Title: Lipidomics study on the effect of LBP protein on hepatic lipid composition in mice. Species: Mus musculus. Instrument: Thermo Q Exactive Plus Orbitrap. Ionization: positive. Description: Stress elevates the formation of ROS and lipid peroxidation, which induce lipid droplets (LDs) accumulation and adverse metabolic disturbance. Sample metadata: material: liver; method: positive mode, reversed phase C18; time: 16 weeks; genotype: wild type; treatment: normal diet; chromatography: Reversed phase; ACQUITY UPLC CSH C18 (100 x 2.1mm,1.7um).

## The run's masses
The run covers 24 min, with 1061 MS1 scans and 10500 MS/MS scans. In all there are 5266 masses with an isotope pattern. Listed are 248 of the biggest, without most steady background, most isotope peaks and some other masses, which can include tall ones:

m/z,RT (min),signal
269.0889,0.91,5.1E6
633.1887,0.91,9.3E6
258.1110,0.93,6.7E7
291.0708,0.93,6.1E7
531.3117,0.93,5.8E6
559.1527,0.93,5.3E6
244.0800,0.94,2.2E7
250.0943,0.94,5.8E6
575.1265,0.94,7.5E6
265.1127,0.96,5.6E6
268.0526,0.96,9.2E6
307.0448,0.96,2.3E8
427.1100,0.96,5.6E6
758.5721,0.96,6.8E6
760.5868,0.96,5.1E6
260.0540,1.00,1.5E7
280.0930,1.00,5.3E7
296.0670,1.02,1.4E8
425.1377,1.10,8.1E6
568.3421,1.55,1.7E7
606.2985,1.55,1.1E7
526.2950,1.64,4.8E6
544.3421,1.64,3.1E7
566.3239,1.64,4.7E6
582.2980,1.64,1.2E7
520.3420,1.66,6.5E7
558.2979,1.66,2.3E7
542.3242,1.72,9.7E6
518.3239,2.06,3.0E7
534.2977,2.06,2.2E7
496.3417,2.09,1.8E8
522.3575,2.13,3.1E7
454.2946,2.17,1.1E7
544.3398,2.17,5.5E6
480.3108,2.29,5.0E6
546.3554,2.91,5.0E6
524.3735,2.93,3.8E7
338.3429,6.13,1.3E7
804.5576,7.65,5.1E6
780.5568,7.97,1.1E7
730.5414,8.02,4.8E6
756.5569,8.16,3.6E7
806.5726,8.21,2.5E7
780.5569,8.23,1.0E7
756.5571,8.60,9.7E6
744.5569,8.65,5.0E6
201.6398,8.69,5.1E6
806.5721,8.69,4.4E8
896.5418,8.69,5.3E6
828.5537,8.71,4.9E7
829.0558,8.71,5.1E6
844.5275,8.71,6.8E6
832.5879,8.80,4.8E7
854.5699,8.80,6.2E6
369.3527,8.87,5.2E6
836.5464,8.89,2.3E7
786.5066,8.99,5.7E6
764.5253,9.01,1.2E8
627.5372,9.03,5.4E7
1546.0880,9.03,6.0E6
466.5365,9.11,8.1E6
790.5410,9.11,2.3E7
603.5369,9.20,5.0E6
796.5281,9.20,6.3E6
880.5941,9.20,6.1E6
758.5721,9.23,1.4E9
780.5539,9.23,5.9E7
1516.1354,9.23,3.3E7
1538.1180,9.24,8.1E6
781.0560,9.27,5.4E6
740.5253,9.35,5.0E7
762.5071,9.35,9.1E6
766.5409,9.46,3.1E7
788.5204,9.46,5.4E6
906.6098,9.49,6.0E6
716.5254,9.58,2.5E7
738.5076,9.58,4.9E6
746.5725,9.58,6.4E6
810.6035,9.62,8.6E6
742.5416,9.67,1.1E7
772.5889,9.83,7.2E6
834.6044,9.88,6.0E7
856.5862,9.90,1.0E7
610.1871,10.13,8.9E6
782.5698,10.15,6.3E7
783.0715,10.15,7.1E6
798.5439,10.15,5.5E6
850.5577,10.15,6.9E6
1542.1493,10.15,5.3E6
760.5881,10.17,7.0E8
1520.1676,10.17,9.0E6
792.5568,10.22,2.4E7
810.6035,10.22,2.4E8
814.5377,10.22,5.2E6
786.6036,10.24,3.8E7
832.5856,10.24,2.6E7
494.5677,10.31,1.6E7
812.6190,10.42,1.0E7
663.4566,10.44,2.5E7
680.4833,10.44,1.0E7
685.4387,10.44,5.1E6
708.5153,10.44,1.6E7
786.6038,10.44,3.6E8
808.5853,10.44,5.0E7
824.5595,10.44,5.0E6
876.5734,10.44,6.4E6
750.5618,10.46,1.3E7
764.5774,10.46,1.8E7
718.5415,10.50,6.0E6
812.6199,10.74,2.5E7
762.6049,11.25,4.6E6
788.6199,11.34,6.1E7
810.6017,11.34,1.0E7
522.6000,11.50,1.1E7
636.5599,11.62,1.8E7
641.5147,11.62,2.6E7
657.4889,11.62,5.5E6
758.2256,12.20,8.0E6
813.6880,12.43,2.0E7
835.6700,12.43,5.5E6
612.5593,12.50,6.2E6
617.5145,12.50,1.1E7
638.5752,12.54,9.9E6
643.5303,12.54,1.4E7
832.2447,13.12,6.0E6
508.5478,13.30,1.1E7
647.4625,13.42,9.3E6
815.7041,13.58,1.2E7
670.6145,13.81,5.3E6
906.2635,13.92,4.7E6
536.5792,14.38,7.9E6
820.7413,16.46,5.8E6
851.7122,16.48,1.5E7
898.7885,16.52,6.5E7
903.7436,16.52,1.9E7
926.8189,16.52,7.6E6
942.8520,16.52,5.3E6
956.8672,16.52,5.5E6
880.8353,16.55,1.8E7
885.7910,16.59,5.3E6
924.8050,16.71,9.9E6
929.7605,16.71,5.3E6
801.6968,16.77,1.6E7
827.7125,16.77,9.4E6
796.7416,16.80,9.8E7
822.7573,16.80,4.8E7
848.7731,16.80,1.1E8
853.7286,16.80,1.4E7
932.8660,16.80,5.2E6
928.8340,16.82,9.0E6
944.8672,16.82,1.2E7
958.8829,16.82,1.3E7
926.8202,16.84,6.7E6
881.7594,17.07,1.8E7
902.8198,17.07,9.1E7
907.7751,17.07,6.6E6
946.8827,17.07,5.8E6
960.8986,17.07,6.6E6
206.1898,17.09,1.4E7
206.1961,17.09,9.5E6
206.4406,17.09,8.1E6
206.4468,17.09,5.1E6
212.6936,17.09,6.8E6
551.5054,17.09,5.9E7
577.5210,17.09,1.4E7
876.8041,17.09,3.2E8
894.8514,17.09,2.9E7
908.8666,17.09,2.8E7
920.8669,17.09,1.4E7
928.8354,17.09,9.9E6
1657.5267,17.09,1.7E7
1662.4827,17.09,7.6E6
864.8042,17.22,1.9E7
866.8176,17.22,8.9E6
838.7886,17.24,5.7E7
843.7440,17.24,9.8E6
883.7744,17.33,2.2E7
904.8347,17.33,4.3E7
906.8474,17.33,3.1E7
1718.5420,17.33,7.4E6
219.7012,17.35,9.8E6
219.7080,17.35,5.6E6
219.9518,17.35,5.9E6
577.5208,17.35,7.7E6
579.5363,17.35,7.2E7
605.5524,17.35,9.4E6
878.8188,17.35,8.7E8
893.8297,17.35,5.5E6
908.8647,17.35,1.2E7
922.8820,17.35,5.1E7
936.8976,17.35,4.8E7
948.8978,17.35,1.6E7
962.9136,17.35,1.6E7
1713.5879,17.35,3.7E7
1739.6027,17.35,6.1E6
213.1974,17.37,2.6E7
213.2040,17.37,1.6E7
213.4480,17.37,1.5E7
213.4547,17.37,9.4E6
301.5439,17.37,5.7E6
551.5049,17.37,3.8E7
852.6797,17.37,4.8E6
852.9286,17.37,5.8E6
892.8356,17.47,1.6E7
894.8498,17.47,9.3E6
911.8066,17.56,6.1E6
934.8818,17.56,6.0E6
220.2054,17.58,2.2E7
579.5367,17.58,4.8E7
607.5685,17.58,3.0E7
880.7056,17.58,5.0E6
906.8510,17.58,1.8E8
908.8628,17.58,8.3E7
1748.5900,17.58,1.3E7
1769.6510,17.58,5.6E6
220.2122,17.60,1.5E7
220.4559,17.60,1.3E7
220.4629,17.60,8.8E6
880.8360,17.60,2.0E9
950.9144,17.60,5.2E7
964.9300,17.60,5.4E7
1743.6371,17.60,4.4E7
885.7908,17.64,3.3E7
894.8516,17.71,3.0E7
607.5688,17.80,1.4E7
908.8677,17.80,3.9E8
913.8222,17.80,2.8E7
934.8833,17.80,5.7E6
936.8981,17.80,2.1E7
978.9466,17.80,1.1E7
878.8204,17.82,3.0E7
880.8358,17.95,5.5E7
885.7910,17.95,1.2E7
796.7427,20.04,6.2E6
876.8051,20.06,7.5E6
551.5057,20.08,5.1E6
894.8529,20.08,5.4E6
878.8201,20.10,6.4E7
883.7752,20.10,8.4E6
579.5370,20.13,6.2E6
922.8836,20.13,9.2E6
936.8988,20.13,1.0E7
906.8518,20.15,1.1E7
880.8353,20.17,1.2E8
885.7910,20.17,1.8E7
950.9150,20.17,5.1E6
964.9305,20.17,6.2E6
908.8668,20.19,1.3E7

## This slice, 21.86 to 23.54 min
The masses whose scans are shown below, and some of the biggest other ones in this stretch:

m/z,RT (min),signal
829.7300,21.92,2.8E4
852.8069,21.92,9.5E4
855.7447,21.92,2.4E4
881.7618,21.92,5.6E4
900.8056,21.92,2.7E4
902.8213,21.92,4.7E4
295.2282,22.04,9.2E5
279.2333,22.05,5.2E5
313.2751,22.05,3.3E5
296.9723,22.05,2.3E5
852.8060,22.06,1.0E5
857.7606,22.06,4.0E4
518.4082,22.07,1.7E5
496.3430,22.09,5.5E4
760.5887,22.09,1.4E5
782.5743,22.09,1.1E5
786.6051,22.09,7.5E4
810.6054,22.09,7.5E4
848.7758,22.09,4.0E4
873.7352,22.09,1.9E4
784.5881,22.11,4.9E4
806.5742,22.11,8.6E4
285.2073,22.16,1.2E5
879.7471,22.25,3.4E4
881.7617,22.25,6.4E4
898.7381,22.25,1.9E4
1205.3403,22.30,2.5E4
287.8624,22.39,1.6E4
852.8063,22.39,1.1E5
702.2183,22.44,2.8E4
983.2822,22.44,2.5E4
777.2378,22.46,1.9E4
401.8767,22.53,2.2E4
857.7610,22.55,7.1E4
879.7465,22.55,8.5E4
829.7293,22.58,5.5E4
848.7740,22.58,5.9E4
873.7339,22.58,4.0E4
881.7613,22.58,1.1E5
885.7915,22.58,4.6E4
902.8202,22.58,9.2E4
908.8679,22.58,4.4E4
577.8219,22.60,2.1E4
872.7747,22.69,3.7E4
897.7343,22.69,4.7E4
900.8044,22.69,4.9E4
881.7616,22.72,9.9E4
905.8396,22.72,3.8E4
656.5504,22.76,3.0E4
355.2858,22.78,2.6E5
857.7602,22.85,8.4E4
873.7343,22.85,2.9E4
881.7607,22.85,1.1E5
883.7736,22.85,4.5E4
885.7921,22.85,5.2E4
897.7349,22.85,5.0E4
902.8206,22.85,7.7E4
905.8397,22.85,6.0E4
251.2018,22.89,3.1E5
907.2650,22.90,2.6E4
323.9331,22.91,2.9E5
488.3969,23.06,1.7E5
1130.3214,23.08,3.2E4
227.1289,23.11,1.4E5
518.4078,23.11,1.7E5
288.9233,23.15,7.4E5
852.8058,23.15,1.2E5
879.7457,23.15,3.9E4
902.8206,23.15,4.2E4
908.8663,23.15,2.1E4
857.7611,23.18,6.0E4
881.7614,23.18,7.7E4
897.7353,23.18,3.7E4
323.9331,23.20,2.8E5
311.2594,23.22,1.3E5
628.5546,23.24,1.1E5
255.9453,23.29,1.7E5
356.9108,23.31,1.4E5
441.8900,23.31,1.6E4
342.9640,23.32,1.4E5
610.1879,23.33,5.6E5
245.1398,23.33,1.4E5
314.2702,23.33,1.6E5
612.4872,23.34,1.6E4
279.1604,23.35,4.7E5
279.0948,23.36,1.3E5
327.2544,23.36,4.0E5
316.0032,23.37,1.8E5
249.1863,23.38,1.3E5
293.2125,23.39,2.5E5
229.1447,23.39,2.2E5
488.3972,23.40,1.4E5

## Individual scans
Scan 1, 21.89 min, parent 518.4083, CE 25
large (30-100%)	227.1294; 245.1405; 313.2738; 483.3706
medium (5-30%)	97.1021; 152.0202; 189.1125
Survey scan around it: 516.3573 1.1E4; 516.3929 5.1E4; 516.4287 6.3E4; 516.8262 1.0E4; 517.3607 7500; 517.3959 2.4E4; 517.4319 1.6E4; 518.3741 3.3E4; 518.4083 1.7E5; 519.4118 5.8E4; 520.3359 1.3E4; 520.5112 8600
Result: Tentative composition C28H56NO7+.
Fragment ions: 97.1021 = C7H13+ | 152.0202 = C3H6NO6+ | 227.1294 = C12H19O4+ | 245.1405 = C12H21O5+ | 483.3706 = C28H51O6+

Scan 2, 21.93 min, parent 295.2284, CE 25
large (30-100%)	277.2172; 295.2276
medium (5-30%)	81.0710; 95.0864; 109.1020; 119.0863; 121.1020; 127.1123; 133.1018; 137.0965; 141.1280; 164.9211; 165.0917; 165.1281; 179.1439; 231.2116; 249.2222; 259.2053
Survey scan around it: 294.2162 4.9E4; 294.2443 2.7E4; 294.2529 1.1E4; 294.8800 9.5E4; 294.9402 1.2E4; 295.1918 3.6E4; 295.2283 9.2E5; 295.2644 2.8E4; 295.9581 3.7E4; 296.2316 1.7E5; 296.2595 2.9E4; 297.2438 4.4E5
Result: Ion formula C18H31O3+; adduct and structure open.

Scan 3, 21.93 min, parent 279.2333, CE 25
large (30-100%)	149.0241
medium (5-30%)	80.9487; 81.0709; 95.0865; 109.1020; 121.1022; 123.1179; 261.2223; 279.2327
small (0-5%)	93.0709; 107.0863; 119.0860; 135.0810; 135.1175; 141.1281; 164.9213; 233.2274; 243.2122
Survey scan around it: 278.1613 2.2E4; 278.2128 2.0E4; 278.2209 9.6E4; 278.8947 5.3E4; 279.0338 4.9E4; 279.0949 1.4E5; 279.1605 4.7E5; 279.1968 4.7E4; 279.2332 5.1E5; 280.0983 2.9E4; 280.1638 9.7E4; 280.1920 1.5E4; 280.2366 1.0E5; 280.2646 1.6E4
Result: Ion formula C18H31O2+; adduct and structure open. The spectrum may be mixed.

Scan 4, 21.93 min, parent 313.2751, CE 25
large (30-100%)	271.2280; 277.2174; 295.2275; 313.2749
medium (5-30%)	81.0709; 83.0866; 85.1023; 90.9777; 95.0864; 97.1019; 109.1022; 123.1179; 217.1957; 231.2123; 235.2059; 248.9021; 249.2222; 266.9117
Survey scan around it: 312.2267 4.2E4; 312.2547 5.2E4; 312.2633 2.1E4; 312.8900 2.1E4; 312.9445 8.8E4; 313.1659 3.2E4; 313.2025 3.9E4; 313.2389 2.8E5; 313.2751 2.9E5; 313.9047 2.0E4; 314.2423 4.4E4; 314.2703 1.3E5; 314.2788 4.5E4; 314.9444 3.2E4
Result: Ion formula C19H37O3+; adduct and structure open. Possibly formed in the source. The spectrum may be mixed.
Fragment ions: 81.0709 = C6H9+ | 83.0866 = C6H11+ | 85.1023 = C6H13+ | 95.0864 = C7H11+ | 97.1019 = C7H13+ | 109.1022 = C8H13+ | 123.1179 = C9H15+ | 231.2123 = C17H27+ | 271.2280 = C16H31O3+ | 313.2749 = precursor

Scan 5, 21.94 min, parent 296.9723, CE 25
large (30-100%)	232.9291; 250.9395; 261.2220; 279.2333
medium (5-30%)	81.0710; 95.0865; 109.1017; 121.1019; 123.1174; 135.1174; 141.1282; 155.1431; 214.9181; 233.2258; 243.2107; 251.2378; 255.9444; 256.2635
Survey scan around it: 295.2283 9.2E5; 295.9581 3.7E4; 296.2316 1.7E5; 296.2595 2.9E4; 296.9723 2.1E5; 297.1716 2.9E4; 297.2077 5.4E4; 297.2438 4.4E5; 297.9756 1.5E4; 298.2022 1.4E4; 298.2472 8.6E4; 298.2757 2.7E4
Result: Low-mass fragments fit 95.0865 C7H11+, 81.0710 C6H9+. No formula scored well. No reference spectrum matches. The spectrum may be mixed.

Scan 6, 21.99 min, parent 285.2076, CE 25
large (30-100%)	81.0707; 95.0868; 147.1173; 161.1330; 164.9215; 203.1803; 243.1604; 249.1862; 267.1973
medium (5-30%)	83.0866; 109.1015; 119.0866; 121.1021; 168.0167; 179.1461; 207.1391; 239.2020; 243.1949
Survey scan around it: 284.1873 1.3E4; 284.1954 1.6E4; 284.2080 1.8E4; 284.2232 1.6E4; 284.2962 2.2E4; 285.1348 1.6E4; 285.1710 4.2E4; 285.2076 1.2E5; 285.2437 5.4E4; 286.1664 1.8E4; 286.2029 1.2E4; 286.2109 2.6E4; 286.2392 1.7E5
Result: Ion formula C16H29O4+; adduct and structure open.
Fragment ions: 81.0707 = C6H9+ | 83.0866 = C6H11+ | 95.0868 = C7H11+ | 109.1015 = C8H13+ | 119.0866 = C9H11+ | 121.1021 = C9H13+ | 147.1173 = C11H15+ | 203.1803 = C15H23+ | 207.1391 = C13H19O2+ | 239.2020 = C15H27O2+ | 243.1604 = C13H23O4+ | 249.1862 = C16H25O2+ | 267.1973 = C16H27O3+

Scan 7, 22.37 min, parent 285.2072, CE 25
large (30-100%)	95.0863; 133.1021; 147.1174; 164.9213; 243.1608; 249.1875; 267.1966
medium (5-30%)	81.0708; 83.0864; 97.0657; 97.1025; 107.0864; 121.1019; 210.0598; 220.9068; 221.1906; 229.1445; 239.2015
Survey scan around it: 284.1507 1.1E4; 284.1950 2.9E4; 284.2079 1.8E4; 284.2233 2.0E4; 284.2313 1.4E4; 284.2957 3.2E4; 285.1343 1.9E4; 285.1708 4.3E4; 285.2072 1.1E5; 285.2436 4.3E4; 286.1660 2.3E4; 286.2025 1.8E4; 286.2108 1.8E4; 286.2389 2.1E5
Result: Ion formula C16H29O4+; adduct and structure open.
Fragment ions: 81.0708 = C6H9+ | 83.0864 = C6H11+ | 95.0863 = C7H11+ | 97.0657 = C6H9O+ | 97.1025 = C7H13+ | 107.0864 = C8H11+ | 121.1019 = C9H13+ | 133.1021 = C10H13+ | 147.1174 = C11H15+ | 229.1445 = C12H21O4+ | 243.1608 = C13H23O4+ | 249.1875 = C16H25O2+

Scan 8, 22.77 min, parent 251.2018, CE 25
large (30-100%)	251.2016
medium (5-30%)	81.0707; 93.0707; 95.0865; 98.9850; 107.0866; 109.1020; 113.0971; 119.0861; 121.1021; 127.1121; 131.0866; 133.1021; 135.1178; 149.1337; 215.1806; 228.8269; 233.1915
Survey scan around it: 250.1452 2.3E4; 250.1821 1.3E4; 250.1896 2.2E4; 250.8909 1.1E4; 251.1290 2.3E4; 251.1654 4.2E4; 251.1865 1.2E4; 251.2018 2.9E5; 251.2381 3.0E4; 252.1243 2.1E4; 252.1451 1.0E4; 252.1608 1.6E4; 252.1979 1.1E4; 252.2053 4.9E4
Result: Ion formula C16H27O2+; adduct and structure open.
Fragment ions: 81.0707 = C6H9+ | 93.0707 = C7H9+ | 95.0865 = C7H11+ | 107.0866 = C8H11+ | 109.1020 = C8H13+ | 113.0971 = C7H13O+ | 119.0861 = C9H11+ | 121.1021 = C9H13+ | 127.1121 = C8H15O+ | 131.0866 = C10H11+ | 133.1021 = C10H13+ | 135.1178 = C10H15+ | 149.1337 = C11H17+ | 215.1806 = C16H23+ | 233.1915 = C16H25O+ | 251.2016 = precursor

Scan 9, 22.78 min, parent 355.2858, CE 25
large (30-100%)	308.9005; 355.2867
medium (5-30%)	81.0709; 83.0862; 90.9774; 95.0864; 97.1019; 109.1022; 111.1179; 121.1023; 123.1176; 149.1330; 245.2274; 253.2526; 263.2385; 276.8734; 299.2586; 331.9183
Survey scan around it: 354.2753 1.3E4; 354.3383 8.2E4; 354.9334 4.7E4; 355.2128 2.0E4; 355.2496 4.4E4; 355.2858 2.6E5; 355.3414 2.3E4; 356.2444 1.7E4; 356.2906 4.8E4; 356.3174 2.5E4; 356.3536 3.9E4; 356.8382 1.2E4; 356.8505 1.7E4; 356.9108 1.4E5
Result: Ion formula C21H39O4+; adduct and structure open.
Fragment ions: 81.0709 = C6H9+ | 83.0862 = C6H11+ | 95.0864 = C7H11+ | 97.1019 = C7H13+ | 109.1022 = C8H13+ | 111.1179 = C8H15+ | 121.1023 = C9H13+ | 123.1176 = C9H15+ | 149.1330 = C11H17+ | 245.2274 = C18H29+ | 263.2385 = C18H31O+ | 355.2867 = precursor

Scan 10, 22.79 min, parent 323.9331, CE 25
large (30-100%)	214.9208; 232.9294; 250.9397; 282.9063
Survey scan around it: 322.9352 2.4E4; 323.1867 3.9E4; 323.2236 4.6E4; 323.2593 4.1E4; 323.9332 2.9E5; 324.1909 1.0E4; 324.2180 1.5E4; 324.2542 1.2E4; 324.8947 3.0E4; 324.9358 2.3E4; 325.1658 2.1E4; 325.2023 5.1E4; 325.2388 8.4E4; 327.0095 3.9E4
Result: Likely inorganic or metal-containing ion.

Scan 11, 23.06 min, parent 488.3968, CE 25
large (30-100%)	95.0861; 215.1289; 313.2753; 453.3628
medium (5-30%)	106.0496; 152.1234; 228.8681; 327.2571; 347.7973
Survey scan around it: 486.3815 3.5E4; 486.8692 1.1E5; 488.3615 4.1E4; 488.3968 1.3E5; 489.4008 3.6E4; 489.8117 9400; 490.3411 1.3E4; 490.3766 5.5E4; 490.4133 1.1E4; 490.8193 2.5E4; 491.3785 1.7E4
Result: Likely formula C27H50O6 ([M+NH4]+, ion C27H54NO6+).
Fragment ions: 95.0861 = C7H11+ | 215.1289 = C11H19O4+ | 313.2753 = C19H37O3+ | 453.3628 = C27H49O5+

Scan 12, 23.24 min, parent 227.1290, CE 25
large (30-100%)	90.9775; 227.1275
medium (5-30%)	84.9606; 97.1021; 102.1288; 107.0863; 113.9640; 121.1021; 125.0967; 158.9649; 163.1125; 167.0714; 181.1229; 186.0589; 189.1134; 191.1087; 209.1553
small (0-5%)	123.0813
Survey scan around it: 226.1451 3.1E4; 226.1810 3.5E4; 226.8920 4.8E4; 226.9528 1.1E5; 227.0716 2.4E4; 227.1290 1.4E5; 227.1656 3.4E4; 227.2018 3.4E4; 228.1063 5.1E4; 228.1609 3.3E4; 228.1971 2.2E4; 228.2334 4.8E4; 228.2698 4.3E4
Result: Tentative composition C12H19O4+. Possibly formed in the source. Some main peaks are unassigned, so the spectrum may be mixed. The spectrum may be mixed.

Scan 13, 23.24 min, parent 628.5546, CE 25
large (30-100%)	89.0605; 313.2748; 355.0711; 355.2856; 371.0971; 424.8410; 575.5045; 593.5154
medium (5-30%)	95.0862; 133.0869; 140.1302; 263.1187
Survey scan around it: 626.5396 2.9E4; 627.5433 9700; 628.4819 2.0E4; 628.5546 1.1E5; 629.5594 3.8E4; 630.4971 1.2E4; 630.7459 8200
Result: Ion formula C37H74NO6+; adduct and structure open. This scan alone may not settle the call.

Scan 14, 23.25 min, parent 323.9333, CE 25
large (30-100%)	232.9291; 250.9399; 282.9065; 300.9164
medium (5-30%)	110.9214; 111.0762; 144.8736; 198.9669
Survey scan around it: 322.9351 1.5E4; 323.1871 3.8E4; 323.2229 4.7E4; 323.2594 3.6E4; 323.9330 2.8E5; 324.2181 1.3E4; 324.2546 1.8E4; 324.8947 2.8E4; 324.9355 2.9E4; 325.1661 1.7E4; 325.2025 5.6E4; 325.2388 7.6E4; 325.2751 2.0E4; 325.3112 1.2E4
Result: Likely inorganic or metal-containing ion.

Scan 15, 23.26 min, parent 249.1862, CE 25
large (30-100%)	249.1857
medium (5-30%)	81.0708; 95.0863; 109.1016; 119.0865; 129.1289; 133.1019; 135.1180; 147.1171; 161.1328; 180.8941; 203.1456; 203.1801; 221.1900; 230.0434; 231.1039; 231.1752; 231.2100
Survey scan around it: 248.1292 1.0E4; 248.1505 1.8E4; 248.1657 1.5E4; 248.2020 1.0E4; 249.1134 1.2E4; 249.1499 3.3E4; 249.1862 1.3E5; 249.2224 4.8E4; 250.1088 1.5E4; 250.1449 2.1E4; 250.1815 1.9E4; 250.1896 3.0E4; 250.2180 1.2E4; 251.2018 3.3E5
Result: Ion formula C16H25O2+; adduct and structure open.
Fragment ions: 81.0708 = C6H9+ | 95.0863 = C7H11+ | 109.1016 = C8H13+ | 119.0865 = C9H11+ | 129.1289 = C8H17O+ | 133.1019 = C10H13+ | 135.1180 = C10H15+ | 147.1171 = C11H15+ | 203.1456 = C14H19O+ | 249.1857 = precursor

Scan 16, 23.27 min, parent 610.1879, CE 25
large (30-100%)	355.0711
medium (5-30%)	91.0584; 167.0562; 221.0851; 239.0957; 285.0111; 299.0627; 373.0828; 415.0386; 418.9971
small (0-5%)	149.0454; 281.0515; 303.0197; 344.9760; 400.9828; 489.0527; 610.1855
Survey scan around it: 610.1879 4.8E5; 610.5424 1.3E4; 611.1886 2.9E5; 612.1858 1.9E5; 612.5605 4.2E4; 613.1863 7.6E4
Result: Likely siloxane background ion.

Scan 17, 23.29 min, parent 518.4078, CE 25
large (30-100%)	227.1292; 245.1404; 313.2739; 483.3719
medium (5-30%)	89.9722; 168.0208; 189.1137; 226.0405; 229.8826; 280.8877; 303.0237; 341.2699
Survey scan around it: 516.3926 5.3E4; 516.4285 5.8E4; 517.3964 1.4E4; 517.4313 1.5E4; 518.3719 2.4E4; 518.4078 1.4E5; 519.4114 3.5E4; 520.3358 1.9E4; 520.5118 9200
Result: Tentative composition C28H56NO7+.
Fragment ions: 189.1137 = C9H17O4+ | 227.1292 = C12H19O4+ | 245.1404 = C12H21O5+ | 483.3719 = C28H51O6+

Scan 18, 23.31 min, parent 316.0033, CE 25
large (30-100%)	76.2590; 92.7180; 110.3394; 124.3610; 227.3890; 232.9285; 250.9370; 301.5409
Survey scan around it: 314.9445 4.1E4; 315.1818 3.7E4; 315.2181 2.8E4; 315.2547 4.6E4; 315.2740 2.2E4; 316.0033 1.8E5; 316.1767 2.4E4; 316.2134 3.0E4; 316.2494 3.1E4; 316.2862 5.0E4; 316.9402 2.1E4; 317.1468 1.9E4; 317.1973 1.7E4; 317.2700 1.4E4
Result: Likely inorganic or metal-containing ion. This scan alone may not settle the call.

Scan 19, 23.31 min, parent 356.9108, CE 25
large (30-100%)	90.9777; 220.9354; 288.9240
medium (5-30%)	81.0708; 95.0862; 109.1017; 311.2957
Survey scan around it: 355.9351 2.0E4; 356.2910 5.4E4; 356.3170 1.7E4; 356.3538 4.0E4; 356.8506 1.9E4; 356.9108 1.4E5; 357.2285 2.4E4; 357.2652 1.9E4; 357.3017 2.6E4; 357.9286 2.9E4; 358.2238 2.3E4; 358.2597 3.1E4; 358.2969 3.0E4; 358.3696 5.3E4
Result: Low-mass fragments fit 109.1017 C8H13+, 95.0862 C7H11+, 81.0708 C6H9+. No formula scored well. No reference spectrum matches.

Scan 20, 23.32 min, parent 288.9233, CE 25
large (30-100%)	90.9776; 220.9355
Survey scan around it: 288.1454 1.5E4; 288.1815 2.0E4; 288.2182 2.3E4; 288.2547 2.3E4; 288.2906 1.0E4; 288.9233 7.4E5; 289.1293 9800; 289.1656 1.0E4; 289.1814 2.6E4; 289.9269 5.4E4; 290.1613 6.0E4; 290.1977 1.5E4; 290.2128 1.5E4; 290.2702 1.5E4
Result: Likely inorganic or metal-containing ion.

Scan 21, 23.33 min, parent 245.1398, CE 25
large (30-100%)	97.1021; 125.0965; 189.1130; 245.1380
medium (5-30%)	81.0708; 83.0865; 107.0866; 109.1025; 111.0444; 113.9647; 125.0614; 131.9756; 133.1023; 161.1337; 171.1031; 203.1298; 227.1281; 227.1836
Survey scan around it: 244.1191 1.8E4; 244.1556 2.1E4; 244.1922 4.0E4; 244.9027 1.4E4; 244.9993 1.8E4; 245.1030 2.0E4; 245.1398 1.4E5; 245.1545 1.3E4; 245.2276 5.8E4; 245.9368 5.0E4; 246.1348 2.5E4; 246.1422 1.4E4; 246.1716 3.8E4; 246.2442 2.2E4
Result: Formula candidates: C12H21O5+, score 0.93. Top candidate: [M+H]+ of C12H20O5. Assuming C12H21O5+: fragment formulas: 203.1298 C10H19O4+, 189.1130 C9H17O4+, 171.1031 C9H15O3+, 133.1023 C10H13+, 125.0965 C8H13O+, 125.0614 C7H9O2+, 111.0444 C6H7O2+, 109.1025 C8H13+, 107.0866 C8H11+, 97.1021 C7H13+, 83.0865 C6H11+, 81.0708 C6H9+. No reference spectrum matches. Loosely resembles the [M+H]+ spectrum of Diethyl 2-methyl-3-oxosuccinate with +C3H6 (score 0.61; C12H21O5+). The spectrum may be mixed.

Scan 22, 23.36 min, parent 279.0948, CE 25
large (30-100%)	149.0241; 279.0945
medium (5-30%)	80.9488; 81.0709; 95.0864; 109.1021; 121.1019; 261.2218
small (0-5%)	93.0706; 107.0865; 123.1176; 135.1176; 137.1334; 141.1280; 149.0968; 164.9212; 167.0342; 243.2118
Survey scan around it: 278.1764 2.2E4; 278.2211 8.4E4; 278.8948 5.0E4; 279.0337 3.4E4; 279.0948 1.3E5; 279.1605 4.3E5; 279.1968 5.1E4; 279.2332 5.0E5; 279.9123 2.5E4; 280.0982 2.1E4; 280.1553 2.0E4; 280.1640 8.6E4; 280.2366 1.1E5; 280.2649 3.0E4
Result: Tentative composition C18H16OP+. The call may need more than this one scan. Some main peaks are unassigned, so the spectrum may be mixed. The spectrum may be mixed.

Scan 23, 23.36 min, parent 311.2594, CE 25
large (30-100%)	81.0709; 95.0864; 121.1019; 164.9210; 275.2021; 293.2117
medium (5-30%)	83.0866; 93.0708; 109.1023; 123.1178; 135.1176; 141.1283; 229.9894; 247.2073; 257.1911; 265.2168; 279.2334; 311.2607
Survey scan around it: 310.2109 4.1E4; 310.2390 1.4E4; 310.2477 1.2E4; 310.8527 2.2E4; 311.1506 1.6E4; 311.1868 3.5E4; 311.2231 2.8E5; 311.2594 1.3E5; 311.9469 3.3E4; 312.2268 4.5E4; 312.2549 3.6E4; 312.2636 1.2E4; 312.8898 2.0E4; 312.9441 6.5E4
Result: Tentative composition C19H35O3+. The call may need more than this one scan. The spectrum may be mixed.
Fragment ions: 81.0709 = C6H9+ | 83.0866 = C6H11+ | 93.0708 = C7H9+ | 95.0864 = C7H11+ | 109.1023 = C8H13+ | 121.1019 = C9H13+ | 123.1178 = C9H15+ | 135.1176 = C10H15+ | 141.1283 = C9H17O+ | 247.2073 = C17H27O+ | 279.2334 = C18H31O2+ | 311.2607 = precursor

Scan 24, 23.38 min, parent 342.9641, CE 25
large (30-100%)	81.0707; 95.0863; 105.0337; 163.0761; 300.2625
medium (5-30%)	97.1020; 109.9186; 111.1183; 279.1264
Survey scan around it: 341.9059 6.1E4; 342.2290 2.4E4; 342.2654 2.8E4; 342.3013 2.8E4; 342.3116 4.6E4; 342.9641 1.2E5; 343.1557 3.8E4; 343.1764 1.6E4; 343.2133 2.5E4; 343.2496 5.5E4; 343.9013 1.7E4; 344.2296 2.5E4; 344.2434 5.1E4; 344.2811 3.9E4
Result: Low-mass fragments fit 111.1183 C8H15+, 97.1020 C7H13+, 95.0863 C7H11+, 81.0707 C6H9+. No formula scored well. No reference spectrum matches. The spectrum may be mixed.

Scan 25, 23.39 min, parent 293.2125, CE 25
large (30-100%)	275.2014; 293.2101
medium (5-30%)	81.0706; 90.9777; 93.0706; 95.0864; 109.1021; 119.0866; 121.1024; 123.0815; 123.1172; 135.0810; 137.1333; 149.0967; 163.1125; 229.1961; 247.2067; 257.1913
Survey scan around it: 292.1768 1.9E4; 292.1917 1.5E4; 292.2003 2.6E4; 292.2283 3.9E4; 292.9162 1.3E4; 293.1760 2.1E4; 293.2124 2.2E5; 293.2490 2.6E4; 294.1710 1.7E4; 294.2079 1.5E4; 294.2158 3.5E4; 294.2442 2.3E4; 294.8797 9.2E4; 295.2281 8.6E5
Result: Precursor loses 2 H2O to 257.1913, CH2O2 to 247.2067, CH2O2 + H2O to 229.1961. Low-mass fragments fit 137.1333 C10H17+, 123.1172 C9H15+, 123.0815 C8H11O+, 121.1024 C9H13+, 119.0866 C9H11+, 109.1021 C8H13+, 95.0864 C7H11+, 93.0706 C7H9+, 81.0706 C6H9+. No formula scored well. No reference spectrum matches.

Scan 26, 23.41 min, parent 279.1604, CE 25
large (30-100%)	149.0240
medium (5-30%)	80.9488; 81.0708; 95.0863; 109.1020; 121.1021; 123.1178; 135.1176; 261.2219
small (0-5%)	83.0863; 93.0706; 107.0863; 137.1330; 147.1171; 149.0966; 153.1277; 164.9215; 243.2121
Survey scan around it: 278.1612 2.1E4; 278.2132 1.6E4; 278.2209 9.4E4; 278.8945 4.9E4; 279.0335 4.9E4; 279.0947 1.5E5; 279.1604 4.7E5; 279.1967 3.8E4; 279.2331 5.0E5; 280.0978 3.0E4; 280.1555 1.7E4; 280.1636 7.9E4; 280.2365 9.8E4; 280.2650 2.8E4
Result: Likely formula C16H22O4 ([M+H]+, ion C16H23O4+). Class: Benzene and substituted derivatives. The spectrum may be mixed.
Fragment ions: 81.0708 = C6H9+ | 95.0863 = C7H11+ | 107.0863 = C8H11+ | 109.1020 = C8H13+ | 121.1021 = C9H13+ | 123.1178 = C9H15+ | 135.1176 = C10H15+ | 149.0240 = C8H5O3+

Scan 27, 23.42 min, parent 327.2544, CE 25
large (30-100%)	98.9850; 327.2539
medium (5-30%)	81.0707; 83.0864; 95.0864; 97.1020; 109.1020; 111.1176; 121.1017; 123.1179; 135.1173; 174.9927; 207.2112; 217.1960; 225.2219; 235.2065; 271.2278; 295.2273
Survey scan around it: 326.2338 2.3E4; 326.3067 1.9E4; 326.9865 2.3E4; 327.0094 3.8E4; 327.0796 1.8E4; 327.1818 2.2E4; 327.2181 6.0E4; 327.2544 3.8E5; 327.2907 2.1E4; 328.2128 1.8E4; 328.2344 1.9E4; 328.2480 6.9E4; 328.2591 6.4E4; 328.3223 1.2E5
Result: Ion formula C19H35O4+; adduct and structure open. This scan alone may not settle the call.
Fragment ions: 81.0707 = C6H9+ | 83.0864 = C6H11+ | 95.0864 = C7H11+ | 97.1020 = C7H13+ | 109.1020 = C8H13+ | 111.1176 = C8H15+ | 121.1017 = C9H13+ | 123.1179 = C9H15+ | 135.1173 = C10H15+ | 217.1960 = C16H25+ | 327.2539 = precursor

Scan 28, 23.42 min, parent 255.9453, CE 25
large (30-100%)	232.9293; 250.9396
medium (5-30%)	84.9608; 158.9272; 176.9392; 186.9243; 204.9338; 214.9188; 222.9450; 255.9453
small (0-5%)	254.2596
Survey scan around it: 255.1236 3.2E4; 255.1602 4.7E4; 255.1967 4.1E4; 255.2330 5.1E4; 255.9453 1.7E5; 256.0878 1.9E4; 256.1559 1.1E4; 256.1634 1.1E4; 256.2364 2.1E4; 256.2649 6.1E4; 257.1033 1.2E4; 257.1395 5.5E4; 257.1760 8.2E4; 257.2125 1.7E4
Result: Likely inorganic or metal-containing ion.

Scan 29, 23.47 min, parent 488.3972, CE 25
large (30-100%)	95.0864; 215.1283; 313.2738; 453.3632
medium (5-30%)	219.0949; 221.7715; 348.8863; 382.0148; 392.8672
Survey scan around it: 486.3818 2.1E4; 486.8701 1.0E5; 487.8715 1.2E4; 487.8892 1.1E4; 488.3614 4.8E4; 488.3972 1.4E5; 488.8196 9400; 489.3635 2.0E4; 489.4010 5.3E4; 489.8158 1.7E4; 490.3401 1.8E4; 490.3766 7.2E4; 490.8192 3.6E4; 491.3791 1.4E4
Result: Ion formula C27H54NO6+; adduct and structure open. This scan alone may not settle the call.

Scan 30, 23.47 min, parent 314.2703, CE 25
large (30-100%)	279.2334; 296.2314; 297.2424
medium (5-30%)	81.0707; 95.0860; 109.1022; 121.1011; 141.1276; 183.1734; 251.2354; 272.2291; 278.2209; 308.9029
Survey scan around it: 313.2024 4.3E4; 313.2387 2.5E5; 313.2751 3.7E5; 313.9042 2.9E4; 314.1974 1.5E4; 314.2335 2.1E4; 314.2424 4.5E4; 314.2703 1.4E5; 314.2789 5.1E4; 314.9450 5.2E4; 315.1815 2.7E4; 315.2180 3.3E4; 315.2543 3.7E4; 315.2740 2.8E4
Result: Precursor loses H2O + NH3 to 279.2334. Low-mass fragments fit 109.1022 C8H13+, 95.0860 C7H11+, 81.0707 C6H9+. No formula scored well. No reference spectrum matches. The spectrum may be mixed.

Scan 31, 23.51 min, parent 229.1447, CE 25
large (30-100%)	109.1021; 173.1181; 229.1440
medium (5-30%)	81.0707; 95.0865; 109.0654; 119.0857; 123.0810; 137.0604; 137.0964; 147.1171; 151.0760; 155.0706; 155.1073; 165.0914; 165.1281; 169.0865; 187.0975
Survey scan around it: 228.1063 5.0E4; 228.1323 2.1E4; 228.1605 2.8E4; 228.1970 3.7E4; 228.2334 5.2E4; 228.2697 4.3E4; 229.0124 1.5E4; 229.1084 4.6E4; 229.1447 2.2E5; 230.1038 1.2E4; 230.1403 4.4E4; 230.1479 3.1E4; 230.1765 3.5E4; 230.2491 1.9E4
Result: Tentative composition C12H21O4+. Possibly formed in the source.
Fragment ions: 81.0707 = C6H9+ | 95.0865 = C7H11+ | 109.0654 = C7H9O+ | 109.1021 = C8H13+ | 119.0857 = C9H11+ | 123.0810 = C8H11O+ | 137.0964 = C9H13O+ | 147.1171 = C11H15+ | 151.0760 = C9H11O2+ | 155.1073 = C9H15O2+ | 165.0914 = C10H13O2+ | 165.1281 = C11H17O+ | 169.0865 = C9H13O3+ | 173.1181 = C9H17O3+ | 187.0975 = C9H15O4+ | 229.1440 = precursor

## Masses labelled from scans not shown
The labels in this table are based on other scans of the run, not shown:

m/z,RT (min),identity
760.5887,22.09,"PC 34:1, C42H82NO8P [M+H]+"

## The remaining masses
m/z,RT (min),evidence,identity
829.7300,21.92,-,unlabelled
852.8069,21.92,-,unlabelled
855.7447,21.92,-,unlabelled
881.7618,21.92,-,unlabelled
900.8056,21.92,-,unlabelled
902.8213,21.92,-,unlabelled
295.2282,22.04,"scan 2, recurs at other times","probably C18H31O3+ (perhaps background, or a peak's tail)"
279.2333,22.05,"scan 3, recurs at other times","probably C18H31O2+ (the spectrum may be mixed) (perhaps background, or a peak's tail)"
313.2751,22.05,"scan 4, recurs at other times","C19H37O3+ (the spectrum may be mixed) (perhaps background, or a peak's tail)"
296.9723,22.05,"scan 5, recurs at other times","unlabelled (perhaps background, or a peak's tail)"
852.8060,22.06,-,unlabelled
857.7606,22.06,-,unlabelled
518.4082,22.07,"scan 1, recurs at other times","tentatively C28H56NO7+ (perhaps background, or a peak's tail)"
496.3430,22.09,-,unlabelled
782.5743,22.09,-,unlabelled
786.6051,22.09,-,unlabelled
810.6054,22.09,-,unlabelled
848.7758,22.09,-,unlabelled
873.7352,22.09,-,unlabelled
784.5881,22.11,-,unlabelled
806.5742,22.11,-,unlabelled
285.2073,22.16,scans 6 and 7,C16H29O4+
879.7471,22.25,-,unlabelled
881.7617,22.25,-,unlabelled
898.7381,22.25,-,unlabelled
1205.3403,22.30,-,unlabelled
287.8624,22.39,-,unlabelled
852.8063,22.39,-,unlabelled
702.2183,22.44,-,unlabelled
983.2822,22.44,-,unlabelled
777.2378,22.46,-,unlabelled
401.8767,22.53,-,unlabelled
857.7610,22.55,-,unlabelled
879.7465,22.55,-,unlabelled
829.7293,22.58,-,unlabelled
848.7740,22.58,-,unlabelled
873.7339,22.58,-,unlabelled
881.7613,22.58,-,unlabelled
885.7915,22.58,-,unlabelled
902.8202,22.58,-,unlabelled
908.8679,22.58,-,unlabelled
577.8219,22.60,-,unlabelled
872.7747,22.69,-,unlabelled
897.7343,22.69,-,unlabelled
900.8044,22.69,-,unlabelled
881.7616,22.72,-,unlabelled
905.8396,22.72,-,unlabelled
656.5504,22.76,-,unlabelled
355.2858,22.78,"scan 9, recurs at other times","C21H39O4+ (perhaps background, or a peak's tail)"
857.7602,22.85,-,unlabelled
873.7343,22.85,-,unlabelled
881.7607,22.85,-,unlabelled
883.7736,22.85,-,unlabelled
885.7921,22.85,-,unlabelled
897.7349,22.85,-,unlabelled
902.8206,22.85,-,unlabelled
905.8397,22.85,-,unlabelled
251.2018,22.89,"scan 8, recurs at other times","C16H27O2+ (perhaps background, or a peak's tail)"
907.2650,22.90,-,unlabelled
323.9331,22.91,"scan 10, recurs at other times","probably an inorganic or metal-containing ion (perhaps background, or a peak's tail)"
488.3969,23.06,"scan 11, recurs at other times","probably C27H50O6 [M+NH4]+ (perhaps background, or a peak's tail)"
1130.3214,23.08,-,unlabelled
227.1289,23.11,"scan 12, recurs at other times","tentatively C12H19O4+ (the spectrum may be mixed) (perhaps background, or a peak's tail)"
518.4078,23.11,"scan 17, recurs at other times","tentatively C28H56NO7+ (perhaps background, or a peak's tail)"
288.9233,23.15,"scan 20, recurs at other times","probably an inorganic or metal-containing ion (perhaps background, or a peak's tail)"
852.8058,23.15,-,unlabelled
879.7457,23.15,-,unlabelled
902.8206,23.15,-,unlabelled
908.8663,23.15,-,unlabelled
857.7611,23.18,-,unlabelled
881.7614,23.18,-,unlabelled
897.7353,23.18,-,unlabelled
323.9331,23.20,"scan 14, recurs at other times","probably an inorganic or metal-containing ion (perhaps background, or a peak's tail)"
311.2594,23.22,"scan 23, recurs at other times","tentatively C19H35O3+ (the spectrum may be mixed) (perhaps background, or a peak's tail)"
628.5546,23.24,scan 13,probably C37H74NO6+
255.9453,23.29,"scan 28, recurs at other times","probably an inorganic or metal-containing ion (perhaps background, or a peak's tail)"
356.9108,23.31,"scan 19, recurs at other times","unlabelled (perhaps background, or a peak's tail)"
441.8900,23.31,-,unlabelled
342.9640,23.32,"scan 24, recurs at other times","unlabelled (perhaps background, or a peak's tail)"
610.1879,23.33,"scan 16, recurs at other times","probably a siloxane background ion (perhaps background, or a peak's tail)"
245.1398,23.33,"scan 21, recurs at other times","unlabelled (perhaps background, or a peak's tail)"
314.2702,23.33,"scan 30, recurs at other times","unlabelled (perhaps background, or a peak's tail)"
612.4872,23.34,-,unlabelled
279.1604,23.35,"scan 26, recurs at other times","probably C16H22O4 [M+H]+ (the spectrum may be mixed) (perhaps background, or a peak's tail)"
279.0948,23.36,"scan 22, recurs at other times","tentatively C18H16OP+ (the spectrum may be mixed) (perhaps background, or a peak's tail)"
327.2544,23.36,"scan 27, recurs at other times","probably C19H35O4+ (perhaps background, or a peak's tail)"
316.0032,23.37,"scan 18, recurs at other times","probably an inorganic or metal-containing ion (perhaps background, or a peak's tail)"
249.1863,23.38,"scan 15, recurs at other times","C16H25O2+ (perhaps background, or a peak's tail)"
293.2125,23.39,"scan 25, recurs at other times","unlabelled (perhaps background, or a peak's tail)"
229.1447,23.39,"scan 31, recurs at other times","tentatively C12H21O4+ (perhaps background, or a peak's tail)"
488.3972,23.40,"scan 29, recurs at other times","probably C27H54NO6+ (perhaps background, or a peak's tail)"